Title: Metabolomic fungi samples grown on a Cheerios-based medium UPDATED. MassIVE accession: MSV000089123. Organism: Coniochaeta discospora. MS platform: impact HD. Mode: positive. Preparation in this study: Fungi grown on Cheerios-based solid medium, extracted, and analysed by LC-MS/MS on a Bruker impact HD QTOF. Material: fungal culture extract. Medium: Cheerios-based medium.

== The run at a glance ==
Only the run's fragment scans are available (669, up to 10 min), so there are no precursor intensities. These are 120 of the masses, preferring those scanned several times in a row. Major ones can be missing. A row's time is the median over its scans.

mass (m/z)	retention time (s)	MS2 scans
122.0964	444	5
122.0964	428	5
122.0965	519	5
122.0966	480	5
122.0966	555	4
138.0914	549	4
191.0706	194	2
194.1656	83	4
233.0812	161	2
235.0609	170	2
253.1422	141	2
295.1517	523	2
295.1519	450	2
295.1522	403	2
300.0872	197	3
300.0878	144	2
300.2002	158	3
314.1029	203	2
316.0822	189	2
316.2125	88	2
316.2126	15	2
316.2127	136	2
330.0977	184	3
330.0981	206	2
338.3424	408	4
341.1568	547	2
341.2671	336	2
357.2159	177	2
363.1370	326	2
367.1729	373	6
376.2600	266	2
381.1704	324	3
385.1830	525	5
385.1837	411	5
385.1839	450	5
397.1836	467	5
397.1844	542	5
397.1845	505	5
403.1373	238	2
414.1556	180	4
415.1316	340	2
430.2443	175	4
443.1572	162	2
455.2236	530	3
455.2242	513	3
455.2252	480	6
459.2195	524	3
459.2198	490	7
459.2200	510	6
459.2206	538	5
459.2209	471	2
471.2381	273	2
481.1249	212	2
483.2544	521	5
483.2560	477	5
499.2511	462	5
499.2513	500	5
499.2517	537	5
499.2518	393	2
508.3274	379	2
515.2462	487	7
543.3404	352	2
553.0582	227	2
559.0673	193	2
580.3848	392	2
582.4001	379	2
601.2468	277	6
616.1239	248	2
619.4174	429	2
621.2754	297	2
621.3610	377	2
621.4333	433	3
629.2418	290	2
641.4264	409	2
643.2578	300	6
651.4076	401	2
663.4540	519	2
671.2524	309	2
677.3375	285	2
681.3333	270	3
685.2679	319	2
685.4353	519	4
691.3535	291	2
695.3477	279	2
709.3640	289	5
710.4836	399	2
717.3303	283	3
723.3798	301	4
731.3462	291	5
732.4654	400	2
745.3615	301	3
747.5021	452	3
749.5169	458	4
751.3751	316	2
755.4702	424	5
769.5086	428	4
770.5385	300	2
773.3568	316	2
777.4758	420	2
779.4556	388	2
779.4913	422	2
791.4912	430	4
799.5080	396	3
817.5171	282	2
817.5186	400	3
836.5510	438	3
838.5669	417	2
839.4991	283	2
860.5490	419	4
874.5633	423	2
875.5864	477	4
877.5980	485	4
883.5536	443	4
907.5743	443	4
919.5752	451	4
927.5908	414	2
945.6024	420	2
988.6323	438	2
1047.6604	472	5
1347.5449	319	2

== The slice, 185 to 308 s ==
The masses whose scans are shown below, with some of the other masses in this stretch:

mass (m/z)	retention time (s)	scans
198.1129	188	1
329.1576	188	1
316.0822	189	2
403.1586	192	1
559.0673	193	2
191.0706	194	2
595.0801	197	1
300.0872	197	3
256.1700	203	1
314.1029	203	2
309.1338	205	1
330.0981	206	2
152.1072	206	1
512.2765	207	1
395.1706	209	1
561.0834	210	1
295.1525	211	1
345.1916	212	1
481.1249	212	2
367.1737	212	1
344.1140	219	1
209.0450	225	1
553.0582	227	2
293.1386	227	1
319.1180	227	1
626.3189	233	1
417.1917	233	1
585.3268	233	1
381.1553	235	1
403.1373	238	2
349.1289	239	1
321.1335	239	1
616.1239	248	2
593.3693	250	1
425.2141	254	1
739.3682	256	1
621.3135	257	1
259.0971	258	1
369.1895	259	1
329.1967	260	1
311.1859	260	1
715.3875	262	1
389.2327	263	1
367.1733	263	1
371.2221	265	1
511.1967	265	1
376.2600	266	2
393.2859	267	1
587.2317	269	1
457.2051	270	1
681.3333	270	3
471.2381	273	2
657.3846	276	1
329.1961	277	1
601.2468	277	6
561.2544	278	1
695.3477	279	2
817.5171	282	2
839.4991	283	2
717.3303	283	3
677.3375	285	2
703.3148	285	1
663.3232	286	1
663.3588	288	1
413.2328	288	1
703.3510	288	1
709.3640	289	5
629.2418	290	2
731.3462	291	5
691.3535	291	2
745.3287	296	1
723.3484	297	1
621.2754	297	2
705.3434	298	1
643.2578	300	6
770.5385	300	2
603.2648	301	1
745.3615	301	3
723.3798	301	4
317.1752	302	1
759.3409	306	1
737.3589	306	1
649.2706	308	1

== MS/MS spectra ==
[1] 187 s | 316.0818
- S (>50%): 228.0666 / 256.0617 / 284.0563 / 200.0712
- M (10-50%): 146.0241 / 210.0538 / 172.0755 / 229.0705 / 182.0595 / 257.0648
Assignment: Ion C16H14NO6+, likely [M+H]+ of C16H13NO6; structure open.
Annotated peaks:
  m/z 172.0755 C11H10NO+
  m/z 182.0595 C12H8NO+
  m/z 200.0712 C12H10NO2+
  m/z 228.0666 C13H10NO3+
  m/z 256.0617 C14H10NO4+
  m/z 284.0563 C15H10NO5+

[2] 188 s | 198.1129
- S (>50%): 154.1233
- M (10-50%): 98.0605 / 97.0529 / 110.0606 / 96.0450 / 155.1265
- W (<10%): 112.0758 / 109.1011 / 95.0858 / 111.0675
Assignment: Ion C10H16NO3+, likely [M+H]+ of C10H15NO3; structure open.
Annotated peaks:
  m/z 95.0858 C7H11+
  m/z 96.0450 C5H6NO+
  m/z 98.0605 C5H8NO+
  m/z 109.1011 C8H13+
  m/z 110.0606 C6H8NO+
  m/z 112.0758 C6H10NO+
  m/z 154.1233 C9H16NO+

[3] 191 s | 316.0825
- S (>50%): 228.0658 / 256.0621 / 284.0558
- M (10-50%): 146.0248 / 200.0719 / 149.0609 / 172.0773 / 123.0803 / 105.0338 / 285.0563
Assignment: Ion C16H14NO6+, likely [M+H]+ of C16H13NO6; structure open.
Annotated peaks:
  m/z 105.0338 C7H5O+
  m/z 149.0609 C9H9O2+
  m/z 200.0719 C12H10NO2+
  m/z 228.0658 C13H10NO3+
  m/z 284.0558 C15H10NO5+

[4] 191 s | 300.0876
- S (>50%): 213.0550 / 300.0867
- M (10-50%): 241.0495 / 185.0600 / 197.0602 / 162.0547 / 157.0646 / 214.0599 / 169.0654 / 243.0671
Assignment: Ion C16H14NO5+, likely [M+H]+ of C16H13NO5; structure open.
Annotated peaks:
  m/z 157.0646 C11H9O+
  m/z 162.0547 C9H8NO2+
  m/z 169.0654 C12H9O+
  m/z 185.0600 C12H9O2+
  m/z 197.0602 C13H9O2+
  m/z 213.0550 C13H9O3+
  m/z 241.0495 C14H9O4+
  m/z 300.0867 C16H14NO5+ precursor

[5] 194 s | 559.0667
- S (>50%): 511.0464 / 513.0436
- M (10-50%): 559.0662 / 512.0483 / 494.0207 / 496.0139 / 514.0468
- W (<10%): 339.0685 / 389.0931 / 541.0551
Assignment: Ion C19H19BrF3N8O4+; neutral C19H18BrF3N8O4, RDBE 13; structure open.
Annotated peaks:
  m/z 494.0207 C18H12BrF3N7O2+
  m/z 511.0464 C18H15BrF3N8O2+
  m/z 513.0436 C17H16BrF2N8O4+
  m/z 541.0551 C19H17BrF3N8O3+
  m/z 559.0662 C19H19BrF3N8O4+ precursor

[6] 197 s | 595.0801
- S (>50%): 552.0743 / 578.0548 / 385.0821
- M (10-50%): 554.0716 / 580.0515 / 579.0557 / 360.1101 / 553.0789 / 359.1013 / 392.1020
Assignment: Losses from the precursor: NH3 to 578.0548, HNCO to 552.0743.

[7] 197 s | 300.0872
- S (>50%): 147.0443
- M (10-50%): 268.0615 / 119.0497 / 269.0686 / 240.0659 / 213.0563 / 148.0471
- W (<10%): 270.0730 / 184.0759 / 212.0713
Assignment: Best ion formula, uncertain: C16H14NO5+. A better scan would help confirm this.
Annotated peaks:
  m/z 119.0497 C8H7O+
  m/z 147.0443 C9H7O2+
  m/z 184.0759 C12H10NO+
  m/z 212.0713 C13H10NO2+
  m/z 240.0659 C14H10NO3+
  m/z 268.0615 C15H10NO4+
  m/z 269.0686 C15H11NO4+•

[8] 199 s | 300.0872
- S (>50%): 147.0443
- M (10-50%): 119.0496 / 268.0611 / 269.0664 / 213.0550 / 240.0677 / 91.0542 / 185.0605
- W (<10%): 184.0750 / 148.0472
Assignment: Ion C16H14NO5+, likely [M+H]+ of C16H13NO5; structure open. A better scan would help confirm this.
Ranked candidates for C16H13NO5 [M+H]+:
  Avenanthramide A, O=C(C=Cc1ccc(O)cc1)Nc1ccc(O)cc1C(=O)O, p=0.24
  O=C(C=Cc1ccc(O)cc1)Nc1cc(O)ccc1C(=O)O, p=0.08
  something else, p=0.68
Annotated peaks:
  m/z 91.0542 C7H7+
  m/z 119.0496 C8H7O+
  m/z 147.0443 C9H7O2+
  m/z 185.0605 C12H9O2+
  m/z 213.0550 C13H9O3+
  m/z 268.0611 C15H10NO4+

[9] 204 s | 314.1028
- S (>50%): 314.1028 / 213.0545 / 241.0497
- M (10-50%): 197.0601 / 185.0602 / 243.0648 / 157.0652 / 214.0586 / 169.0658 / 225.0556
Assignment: The ion is C17H16NO5+.
Annotated peaks:
  m/z 157.0652 C11H9O+
  m/z 169.0658 C12H9O+
  m/z 185.0602 C12H9O2+
  m/z 197.0601 C13H9O2+
  m/z 213.0545 C13H9O3+
  m/z 225.0556 C14H9O3+
  m/z 241.0497 C14H9O4+
  m/z 243.0648 C14H11O4+
  m/z 314.1028 C17H16NO5+ precursor

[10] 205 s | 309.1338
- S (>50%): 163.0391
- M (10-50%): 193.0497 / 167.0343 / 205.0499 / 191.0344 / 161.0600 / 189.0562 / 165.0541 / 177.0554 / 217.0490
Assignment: C16H20O6, seen as [M+H]+. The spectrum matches 5,13,15-trihydroxy-9-methyl-10-oxabicyclo[10.4.0]hexadeca-1(12),13,15-triene-3,11-dione, CC1CCCC(O)CC(=O)Cc2cc(O)cc(O)c2C(=O)O1 (MSI level 2). Stereochemistry is not determined. Belongs to Phenylpropanoids and polyketides > Macrolides and analogues.
Annotated peaks:
  m/z 161.0600 C10H9O2+
  m/z 163.0391 C9H7O3+
  m/z 165.0541 C9H9O3+
  m/z 167.0343 C8H7O4+
  m/z 177.0554 C10H9O3+
  m/z 191.0344 C10H7O4+
  m/z 193.0497 C10H9O4+
  m/z 205.0499 C11H9O4+

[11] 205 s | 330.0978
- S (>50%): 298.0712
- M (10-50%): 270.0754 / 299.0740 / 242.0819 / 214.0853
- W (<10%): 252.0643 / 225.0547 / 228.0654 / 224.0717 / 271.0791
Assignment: Ion C17H16NO6+, likely [M+H]+ of C17H15NO6; structure open.
Annotated peaks:
  m/z 224.0717 C14H10NO2+
  m/z 225.0547 C14H9O3+
  m/z 228.0654 C13H10NO3+
  m/z 242.0819 C14H12NO3+
  m/z 298.0712 C16H12NO5+

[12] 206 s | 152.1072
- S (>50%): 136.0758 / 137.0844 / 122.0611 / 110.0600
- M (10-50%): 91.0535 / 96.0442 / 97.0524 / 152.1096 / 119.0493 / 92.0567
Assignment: Ion C9H14NO+, likely [M+H]+ of C9H13NO; structure open.
Annotated peaks:
  m/z 91.0535 C7H7+
  m/z 96.0442 C5H6NO+
  m/z 110.0600 C6H8NO+
  m/z 122.0611 C7H8NO+
  m/z 136.0758 C8H10NO+
  m/z 137.0844 C8H11NO+•

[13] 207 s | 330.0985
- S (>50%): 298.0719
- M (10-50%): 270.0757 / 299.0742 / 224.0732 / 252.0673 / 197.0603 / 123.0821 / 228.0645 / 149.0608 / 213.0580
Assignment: Ion C17H16NO6+, likely [M+H]+ of C17H15NO6; structure open. A better scan would help confirm this.
Annotated peaks:
  m/z 149.0608 C9H9O2+
  m/z 197.0603 C13H9O2+
  m/z 270.0757 C15H12NO4+
  m/z 298.0719 C16H12NO5+

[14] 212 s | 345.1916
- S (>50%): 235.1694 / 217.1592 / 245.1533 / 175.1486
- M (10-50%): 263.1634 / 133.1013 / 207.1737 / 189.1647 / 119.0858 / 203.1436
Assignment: Ion C17H29O7+, likely [M+H]+ of C17H28O7; structure open.
Ranked candidates for C17H28O7 [M+H]+:
  3-hydroxytetradec-13-ene-1,3,4-tricarboxylic acid, C=CCCCCCCCCC(C(=O)O)C(O)(CCC(=O)O)C(=O)O, p=0.10
  O=C1CCC(C(=O)O)(C(CCCCCCCCCCO)C(=O)O)O1, p=0.06
  O=C(O)CCCCCCCCCCC(=O)CC(CC(=O)O)C(=O)O (in silico), p=0.03
  something else, p=0.81
Annotated peaks:
  m/z 119.0858 C9H11+
  m/z 133.1013 C10H13+
  m/z 175.1486 C13H19+
  m/z 189.1647 C14H21+
  m/z 203.1436 C14H19O+
  m/z 217.1592 C15H21O+
  m/z 235.1694 C15H23O2+
  m/z 245.1533 C16H21O2+

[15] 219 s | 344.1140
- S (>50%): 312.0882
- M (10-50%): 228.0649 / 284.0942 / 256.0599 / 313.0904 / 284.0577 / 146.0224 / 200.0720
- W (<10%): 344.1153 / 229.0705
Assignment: Losses from the precursor: CH4O to 312.0882, C2H4O2 to 284.0942.

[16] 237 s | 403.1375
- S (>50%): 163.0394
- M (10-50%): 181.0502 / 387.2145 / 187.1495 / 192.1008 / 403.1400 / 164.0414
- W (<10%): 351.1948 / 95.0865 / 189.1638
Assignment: Best ion formula, uncertain: C19H24NaO8+. A better scan would help confirm this.
Annotated peaks:
  m/z 95.0865 C7H11+
  m/z 163.0394 C9H7O3+
  m/z 181.0502 C9H9O4+
  m/z 187.1495 C14H19+
  m/z 189.1638 C14H21+
  m/z 403.1400 C19H24NaO8+ precursor

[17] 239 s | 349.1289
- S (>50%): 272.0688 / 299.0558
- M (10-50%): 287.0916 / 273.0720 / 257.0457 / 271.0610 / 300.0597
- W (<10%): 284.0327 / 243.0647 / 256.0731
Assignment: Ion C18H21O7+, likely [M+H]+ of C18H20O7; structure open. Likely class: Benzene and substituted derivatives.
Annotated peaks:
  m/z 271.0610 C15H11O5+
  m/z 272.0688 C15H12O5+•
  m/z 287.0916 C16H15O5+

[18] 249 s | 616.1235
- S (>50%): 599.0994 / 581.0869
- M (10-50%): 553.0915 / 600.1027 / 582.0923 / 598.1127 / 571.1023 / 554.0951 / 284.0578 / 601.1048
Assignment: Formula only (level 4): C28H18FN7O9, [M+H]+.
Annotated peaks:
  m/z 553.0915 C27H14FN6O7+
  m/z 571.1023 C27H16FN6O8+
  m/z 581.0869 C28H14FN6O8+
  m/z 598.1127 C28H17FN7O8+
  m/z 599.0994 C28H16FN6O9+

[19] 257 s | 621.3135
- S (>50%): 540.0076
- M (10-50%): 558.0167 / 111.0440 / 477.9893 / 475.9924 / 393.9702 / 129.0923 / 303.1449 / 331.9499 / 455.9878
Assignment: Small ions: 111.0440 C6H7O2+.

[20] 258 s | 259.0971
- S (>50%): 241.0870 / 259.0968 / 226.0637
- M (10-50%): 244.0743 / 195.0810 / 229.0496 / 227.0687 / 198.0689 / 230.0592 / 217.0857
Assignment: Ion C15H15O4+, likely [M+H]+ of C15H14O4; structure open.
Annotated peaks:
  m/z 195.0810 C14H11O+
  m/z 198.0689 C13H10O2+•
  m/z 217.0857 C13H13O3+
  m/z 226.0637 C14H10O3+•
  m/z 229.0496 C13H9O4+
  m/z 241.0870 C15H13O3+
  m/z 244.0743 C14H12O4+•
  m/z 259.0968 C15H15O4+ precursor

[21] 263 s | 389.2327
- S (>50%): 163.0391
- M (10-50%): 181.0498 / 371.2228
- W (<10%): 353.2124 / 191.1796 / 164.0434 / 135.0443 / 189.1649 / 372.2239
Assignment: [M+H]+ of C23H32O5; a weak lead is Mer-NF5003E, CC1CCC2C(C)(C)C(O)CCC2(C)C12Cc1c(O)cc(CO)c(C=O)c1O2 or something close to it.
Ranked candidates for C23H32O5 [M+H]+:
  Mer-NF5003E, CC1CCC2C(C)(C)C(O)CCC2(C)C12Cc1c(O)cc(CO)c(C=O)c1O2, p=0.36
  Myrothecisin D, CC1CCC2C(=CCC(O)C2(C)C)C1(C)Cc1c(O)cc(CO)c(C=O)c1O, p=0.19
  CC1CCC2C(C)(C)C(O)CCC2(C)C12Cc1c(cc(CO)c(C=O)c1O)O2, p=0.13
  something else, p=0.32
Annotated peaks:
  m/z 135.0443 C8H7O2+
  m/z 163.0391 C9H7O3+
  m/z 181.0498 C9H9O4+
  m/z 189.1649 C14H21+
  m/z 191.1796 C14H23+
  m/z 353.2124 C23H29O3+
  m/z 371.2228 C23H31O4+

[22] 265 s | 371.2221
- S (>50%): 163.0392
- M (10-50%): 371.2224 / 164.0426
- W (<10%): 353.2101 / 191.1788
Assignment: Comes out with scan 21, and the two masses fit one molecule, C23H32O5, as [M+H]+ there and [M+H-H2O]+ here. The ion is then C23H31O4+.
Annotated peaks:
  m/z 163.0392 C9H7O3+
  m/z 371.2224 C23H31O4+ precursor

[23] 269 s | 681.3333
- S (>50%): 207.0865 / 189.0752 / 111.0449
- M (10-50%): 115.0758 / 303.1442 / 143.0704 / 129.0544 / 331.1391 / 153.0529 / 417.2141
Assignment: Small ions: 143.0704 C7H11O3+, 115.0758 C6H11O2+, 111.0449 C6H7O2+.

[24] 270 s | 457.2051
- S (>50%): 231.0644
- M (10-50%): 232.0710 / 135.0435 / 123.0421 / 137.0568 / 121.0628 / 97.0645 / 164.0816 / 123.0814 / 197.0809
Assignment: Small ions: 164.0816 C8H10N3O+.

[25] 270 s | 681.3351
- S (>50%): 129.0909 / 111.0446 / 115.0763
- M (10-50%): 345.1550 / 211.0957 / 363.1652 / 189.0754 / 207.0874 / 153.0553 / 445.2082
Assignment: Small ions: 153.0553 C8H9O3+, 111.0446 C6H7O2+.

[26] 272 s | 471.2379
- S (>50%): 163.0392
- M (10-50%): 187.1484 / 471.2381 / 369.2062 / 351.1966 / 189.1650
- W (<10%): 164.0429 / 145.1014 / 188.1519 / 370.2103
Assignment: The ion is C27H35O7+. Likely class: Benzofurans.
Annotated peaks:
  m/z 145.1014 C11H13+
  m/z 163.0392 C9H7O3+
  m/z 187.1484 C14H19+
  m/z 189.1650 C14H21+
  m/z 351.1966 C23H27O3+
  m/z 369.2062 C23H29O4+
  m/z 471.2381 C27H35O7+ precursor

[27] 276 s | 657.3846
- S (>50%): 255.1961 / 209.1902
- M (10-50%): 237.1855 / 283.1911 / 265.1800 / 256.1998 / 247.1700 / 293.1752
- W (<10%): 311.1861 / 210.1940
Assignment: The ion is C34H57O12+.
Annotated peaks:
  m/z 209.1902 C14H25O+
  m/z 237.1855 C15H25O2+
  m/z 247.1700 C16H23O2+
  m/z 255.1961 C15H27O3+
  m/z 265.1800 C16H25O3+
  m/z 283.1911 C16H27O4+
  m/z 293.1752 C17H25O4+
  m/z 311.1861 C17H27O5+

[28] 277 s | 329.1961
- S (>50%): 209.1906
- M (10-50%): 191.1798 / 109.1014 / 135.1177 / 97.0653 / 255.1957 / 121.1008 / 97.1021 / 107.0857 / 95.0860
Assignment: C17H28O6, [M+H]+: 2-[(1S)-1-carboxyundecyl]-5-oxotetrahydrofuran-2-carboxylic acid or an isomer (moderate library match). CCCCCCCCCCC(C(=O)O)C1(C(=O)O)CCC(=O)O1 Chain, branch and double-bond positions are not determined. Class: Organic acids and derivatives > Carboxylic acids and derivatives.
Annotated peaks:
  m/z 95.0860 C7H11+
  m/z 97.0653 C6H9O+
  m/z 107.0857 C8H11+
  m/z 109.1014 C8H13+
  m/z 121.1008 C9H13+
  m/z 135.1177 C10H15+
  m/z 191.1798 C14H23+
  m/z 209.1906 C14H25O+
  m/z 255.1957 C15H27O3+

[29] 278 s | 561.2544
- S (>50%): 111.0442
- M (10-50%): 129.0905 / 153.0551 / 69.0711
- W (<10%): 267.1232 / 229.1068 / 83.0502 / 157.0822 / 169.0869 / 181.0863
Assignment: Small ions: 169.0869 C9H13O3+, 153.0551 C8H9O3+, 111.0442 C6H7O2+.

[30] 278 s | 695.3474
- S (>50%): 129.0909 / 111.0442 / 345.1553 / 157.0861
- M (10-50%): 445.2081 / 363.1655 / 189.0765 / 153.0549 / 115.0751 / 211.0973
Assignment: Small ions: 157.0861 C8H13O3+, 153.0549 C8H9O3+, 129.0909 C7H13O2+, 111.0442 C6H7O2+.

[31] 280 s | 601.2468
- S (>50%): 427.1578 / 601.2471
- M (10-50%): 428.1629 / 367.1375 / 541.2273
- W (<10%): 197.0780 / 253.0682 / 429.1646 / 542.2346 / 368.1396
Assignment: Losses from the precursor: C2H4O2 to 541.2273.

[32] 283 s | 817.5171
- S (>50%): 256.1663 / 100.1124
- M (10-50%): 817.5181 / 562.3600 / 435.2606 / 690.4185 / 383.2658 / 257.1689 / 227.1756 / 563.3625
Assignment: Best ion formula, uncertain: C41H69N8O9+.
Annotated peaks:
  m/z 100.1124 C6H14N+
  m/z 227.1756 C12H23N2O2+
  m/z 256.1663 C12H22N3O3+
  m/z 562.3600 C29H48N5O6+
  m/z 690.4185 C34H56N7O8+
  m/z 817.5181 C41H69N8O9+ precursor

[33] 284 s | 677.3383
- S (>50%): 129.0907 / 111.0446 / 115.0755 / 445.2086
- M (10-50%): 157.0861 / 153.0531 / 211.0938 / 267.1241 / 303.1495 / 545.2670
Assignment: Small ions: 157.0861 C8H13O3+, 115.0755 C6H11O2+, 111.0446 C6H7O2+.

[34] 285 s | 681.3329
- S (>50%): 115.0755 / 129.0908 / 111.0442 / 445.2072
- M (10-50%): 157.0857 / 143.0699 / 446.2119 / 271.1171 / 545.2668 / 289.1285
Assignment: Small ions: 115.0755 C6H11O2+, 111.0442 C6H7O2+.

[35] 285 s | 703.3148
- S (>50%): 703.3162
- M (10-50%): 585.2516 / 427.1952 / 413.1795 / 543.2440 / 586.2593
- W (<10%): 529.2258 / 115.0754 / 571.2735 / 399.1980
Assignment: Losses from the precursor: C5H8O4 to 571.2735. Tentative formulas, best first: C38H44FN4O8+, score 0.84. Top candidate: [M+H]+ of C38H43FN4O8. Assuming C38H44FN4O8+: fragment formulas: 543.2440 C36H32FN2O2+, 115.0754 C6H11O2+.

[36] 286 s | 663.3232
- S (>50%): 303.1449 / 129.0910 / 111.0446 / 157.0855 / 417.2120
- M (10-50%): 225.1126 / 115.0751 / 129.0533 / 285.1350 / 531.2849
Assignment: Small ions: 129.0910 C7H13O2+, 111.0446 C6H7O2+.

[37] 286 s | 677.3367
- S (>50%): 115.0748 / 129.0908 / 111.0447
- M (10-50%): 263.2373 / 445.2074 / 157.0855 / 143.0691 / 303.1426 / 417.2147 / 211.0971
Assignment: Small ions: 111.0447 C6H7O2+.

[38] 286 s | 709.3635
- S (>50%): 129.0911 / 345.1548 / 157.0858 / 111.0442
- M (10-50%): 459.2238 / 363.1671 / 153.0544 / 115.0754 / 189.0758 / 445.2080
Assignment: Ion C33H57O16+, likely [M+H]+ of C33H56O16; structure open. Likely class: Peptidomimetics.
Annotated peaks:
  m/z 111.0442 C6H7O2+
  m/z 115.0754 C6H11O2+
  m/z 129.0911 C7H13O2+
  m/z 153.0544 C8H9O3+
  m/z 157.0858 C8H13O3+
  m/z 189.0758 C8H13O5+
  m/z 345.1548 C16H25O8+
  m/z 363.1671 C16H27O9+
  m/z 445.2080 C21H33O10+
  m/z 459.2238 C22H35O10+

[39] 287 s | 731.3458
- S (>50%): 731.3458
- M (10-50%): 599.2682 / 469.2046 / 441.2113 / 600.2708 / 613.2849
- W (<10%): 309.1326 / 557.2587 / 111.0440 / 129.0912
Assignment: Appears at about the same time as scan 38, and together they fit one molecule, C33H56O16, as [M+H]+ there and [M+Na]+ here. That would make the ion C33H56NaO16+.
Annotated peaks:
  m/z 111.0440 C6H7O2+
  m/z 129.0912 C7H13O2+
  m/z 309.1326 C14H22NaO6+
  m/z 469.2046 C21H34NaO10+
  m/z 599.2682 C27H44NaO13+
  m/z 731.3458 C33H56NaO16+ precursor

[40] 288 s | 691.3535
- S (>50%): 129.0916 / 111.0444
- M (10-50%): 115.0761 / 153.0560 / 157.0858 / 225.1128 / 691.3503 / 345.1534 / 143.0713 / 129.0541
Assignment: Comes out with scan 38, and together they fit one molecule, C33H56O16, as [M+H]+ there and [M+H-H2O]+ here. The ion is then C33H55O15+.
Annotated peaks:
  m/z 111.0444 C6H7O2+
  m/z 115.0761 C6H11O2+
  m/z 129.0541 C6H9O3+
  m/z 129.0916 C7H13O2+
  m/z 143.0713 C7H11O3+
  m/z 157.0858 C8H13O3+
  m/z 225.1128 C12H17O4+
  m/z 691.3503 C33H55O15+ precursor

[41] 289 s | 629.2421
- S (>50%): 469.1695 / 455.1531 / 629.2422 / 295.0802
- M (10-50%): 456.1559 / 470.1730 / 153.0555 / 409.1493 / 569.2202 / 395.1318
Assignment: Losses from the precursor: C2H4O2 to 569.2202. Small ions: 153.0555 C8H9O3+.

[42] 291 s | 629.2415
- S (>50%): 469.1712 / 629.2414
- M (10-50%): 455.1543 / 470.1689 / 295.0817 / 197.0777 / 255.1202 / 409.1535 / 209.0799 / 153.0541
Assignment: Unassigned.

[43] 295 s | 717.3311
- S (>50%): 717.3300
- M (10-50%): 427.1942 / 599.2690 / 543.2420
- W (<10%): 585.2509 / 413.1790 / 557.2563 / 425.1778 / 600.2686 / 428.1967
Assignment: Not annotated.

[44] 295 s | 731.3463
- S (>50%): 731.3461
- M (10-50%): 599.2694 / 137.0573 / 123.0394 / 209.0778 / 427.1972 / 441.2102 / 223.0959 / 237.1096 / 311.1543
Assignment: Appears at about the same time as scan 38, and together they fit one molecule, C33H56O16, as [M+H]+ there and [M+Na]+ here. That would make the ion C33H56NaO16+.
Annotated peaks:
  m/z 137.0573 C6H10NaO2+
  m/z 237.1096 C11H18NaO4+
  m/z 427.1972 C21H31O9+
  m/z 441.2102 C20H34NaO9+
  m/z 599.2694 C27H44NaO13+
  m/z 731.3461 C33H56NaO16+ precursor

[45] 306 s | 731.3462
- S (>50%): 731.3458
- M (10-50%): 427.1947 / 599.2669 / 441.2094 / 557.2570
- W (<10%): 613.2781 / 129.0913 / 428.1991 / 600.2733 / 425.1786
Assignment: This mass peaks at the same time as that of scan 38, and together they fit one molecule, C33H56O16, as [M+H]+ there and [M+Na]+ here. Without that clue: Small ions: 129.0913 C7H13O2+.

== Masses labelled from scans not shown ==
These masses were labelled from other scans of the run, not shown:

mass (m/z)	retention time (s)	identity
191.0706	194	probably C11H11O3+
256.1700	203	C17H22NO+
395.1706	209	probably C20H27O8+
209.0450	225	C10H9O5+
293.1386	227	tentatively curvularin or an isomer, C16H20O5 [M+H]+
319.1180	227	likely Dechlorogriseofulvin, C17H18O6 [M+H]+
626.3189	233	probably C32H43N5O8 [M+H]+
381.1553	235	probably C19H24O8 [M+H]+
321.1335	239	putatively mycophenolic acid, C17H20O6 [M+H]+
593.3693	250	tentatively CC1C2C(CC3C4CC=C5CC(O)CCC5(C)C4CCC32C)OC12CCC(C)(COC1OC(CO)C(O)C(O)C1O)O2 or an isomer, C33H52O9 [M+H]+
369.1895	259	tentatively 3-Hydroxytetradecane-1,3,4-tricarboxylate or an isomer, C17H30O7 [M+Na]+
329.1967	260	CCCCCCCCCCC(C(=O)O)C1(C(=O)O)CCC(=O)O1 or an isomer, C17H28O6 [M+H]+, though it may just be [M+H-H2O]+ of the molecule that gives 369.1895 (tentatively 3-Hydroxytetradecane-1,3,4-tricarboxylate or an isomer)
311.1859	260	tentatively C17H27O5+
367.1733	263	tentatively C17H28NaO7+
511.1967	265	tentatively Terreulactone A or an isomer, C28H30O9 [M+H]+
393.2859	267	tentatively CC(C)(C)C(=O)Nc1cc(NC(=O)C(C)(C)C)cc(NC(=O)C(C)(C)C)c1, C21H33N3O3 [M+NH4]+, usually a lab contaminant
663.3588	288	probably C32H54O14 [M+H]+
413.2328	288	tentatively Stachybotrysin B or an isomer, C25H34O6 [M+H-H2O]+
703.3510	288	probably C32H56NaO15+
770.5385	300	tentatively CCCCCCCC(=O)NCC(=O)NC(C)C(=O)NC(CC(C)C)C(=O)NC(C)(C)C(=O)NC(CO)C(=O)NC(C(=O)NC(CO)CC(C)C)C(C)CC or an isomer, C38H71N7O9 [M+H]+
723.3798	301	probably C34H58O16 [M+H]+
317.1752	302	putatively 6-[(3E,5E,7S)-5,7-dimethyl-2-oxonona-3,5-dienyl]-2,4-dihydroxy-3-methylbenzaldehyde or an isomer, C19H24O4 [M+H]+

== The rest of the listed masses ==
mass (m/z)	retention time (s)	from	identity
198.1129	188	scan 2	probably C10H15NO3 [M+H]+
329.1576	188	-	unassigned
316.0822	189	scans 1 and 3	probably C16H13NO6 [M+H]+
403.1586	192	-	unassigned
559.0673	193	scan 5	C19H19BrF3N8O4+
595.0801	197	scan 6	unassigned
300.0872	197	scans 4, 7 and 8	probably C16H13NO5 [M+H]+
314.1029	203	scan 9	C17H16NO5+
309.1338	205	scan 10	putatively 5,13,15-trihydroxy-9-methyl-10-oxabicyclo[10.4.0]hexadeca-1(12),13,15-triene-3,11-dione, C16H20O6 [M+H]+
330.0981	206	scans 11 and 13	probably C17H15NO6 [M+H]+
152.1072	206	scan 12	probably C9H13NO [M+H]+
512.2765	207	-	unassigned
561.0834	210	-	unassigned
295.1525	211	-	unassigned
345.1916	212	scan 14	probably C17H28O7 [M+H]+
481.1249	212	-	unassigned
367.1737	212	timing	probably [M+Na]+ of the molecule that gives 345.1916 (C17H28O7)
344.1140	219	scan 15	unassigned
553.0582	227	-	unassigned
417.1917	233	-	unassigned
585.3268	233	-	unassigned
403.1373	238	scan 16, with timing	probably [M+Na]+ of the molecule that gives 381.1553 (C19H24O8)
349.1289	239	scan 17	probably C18H20O7 [M+H]+
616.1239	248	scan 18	probably C28H18FN7O9 [M+H]+
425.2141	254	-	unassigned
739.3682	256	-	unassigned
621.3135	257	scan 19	unassigned
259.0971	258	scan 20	probably C15H14O4 [M+H]+
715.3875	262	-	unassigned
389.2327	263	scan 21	tentatively Mer-NF5003E or an isomer, C23H32O5 [M+H]+
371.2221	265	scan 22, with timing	probably [M+H-H2O]+ of the molecule that gives 389.2327 (tentatively Mer-NF5003E or an isomer)
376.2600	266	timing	probably [M+H]+ of the molecule that gives 393.2859 (C21H33N3O3), usually a lab contaminant
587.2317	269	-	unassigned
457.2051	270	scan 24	unassigned
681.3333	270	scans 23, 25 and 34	unassigned
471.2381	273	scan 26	C27H35O7+
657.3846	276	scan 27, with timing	probably [2M+H]+ of the molecule that gives 329.1961 (C17H28O6)
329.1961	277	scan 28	tentatively 2-[(1S)-1-carboxyundecyl]-5-oxotetrahydrofuran-2-carboxylic acid or an isomer, C17H28O6 [M+H]+
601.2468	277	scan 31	unassigned
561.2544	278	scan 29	unassigned
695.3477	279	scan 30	unassigned
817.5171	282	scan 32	tentatively C41H69N8O9+
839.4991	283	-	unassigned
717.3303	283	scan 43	unassigned
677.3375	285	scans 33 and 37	unassigned
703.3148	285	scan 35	unassigned
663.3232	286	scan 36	unassigned
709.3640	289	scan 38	probably C33H56O16 [M+H]+
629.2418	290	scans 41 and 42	unassigned
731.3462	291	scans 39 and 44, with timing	probably [M+Na]+ of the molecule that gives 709.3640 (C33H56O16)
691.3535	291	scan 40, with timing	probably [M+H-H2O]+ of the molecule that gives 709.3640 (C33H56O16)
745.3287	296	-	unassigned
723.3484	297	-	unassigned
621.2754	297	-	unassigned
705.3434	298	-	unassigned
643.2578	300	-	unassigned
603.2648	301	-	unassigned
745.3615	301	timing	probably [M+Na]+ of the molecule that gives 723.3798 (C34H58O16)
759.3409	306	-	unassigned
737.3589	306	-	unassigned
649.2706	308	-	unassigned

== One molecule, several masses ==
- At 212 s, 2 masses probably come from one molecule, C17H28O7: 345.1916 [M+H]+ and 367.1737 [M+Na]+.
- At 235 s, 2 masses probably come from one molecule, C19H24O8: 381.1553 [M+H]+ and 403.1373 [M+Na]+.
- At 263 s, 2 masses probably come from one molecule, tentatively Mer-NF5003E or an isomer (C23H32O5): 389.2327 [M+H]+ and 371.2221 [M+H-H2O]+.
- At 267 s, 2 masses probably come from one molecule, tentatively CC(C)(C)C(=O)Nc1cc(NC(=O)C(C)(C)C)cc(NC(=O)C(C)(C)C)c1 (C21H33N3O3), usually a lab contaminant: 393.2859 [M+NH4]+ and 376.2600 [M+H]+.
- At 277 s, 2 masses probably come from one molecule, tentatively 2-[(1S)-1-carboxyundecyl]-5-oxotetrahydrofuran-2-carboxylic acid or an isomer (C17H28O6): 329.1961 [M+H]+ and 657.3846 [2M+H]+.
- At 289 s, 3 masses probably come from one molecule, C33H56O16: 709.3640 [M+H]+, 731.3462 [M+Na]+ and 691.3535 [M+H-H2O]+.
- At 301 s, 2 masses probably come from one molecule, C34H58O16: 723.3798 [M+H]+ and 745.3615 [M+Na]+.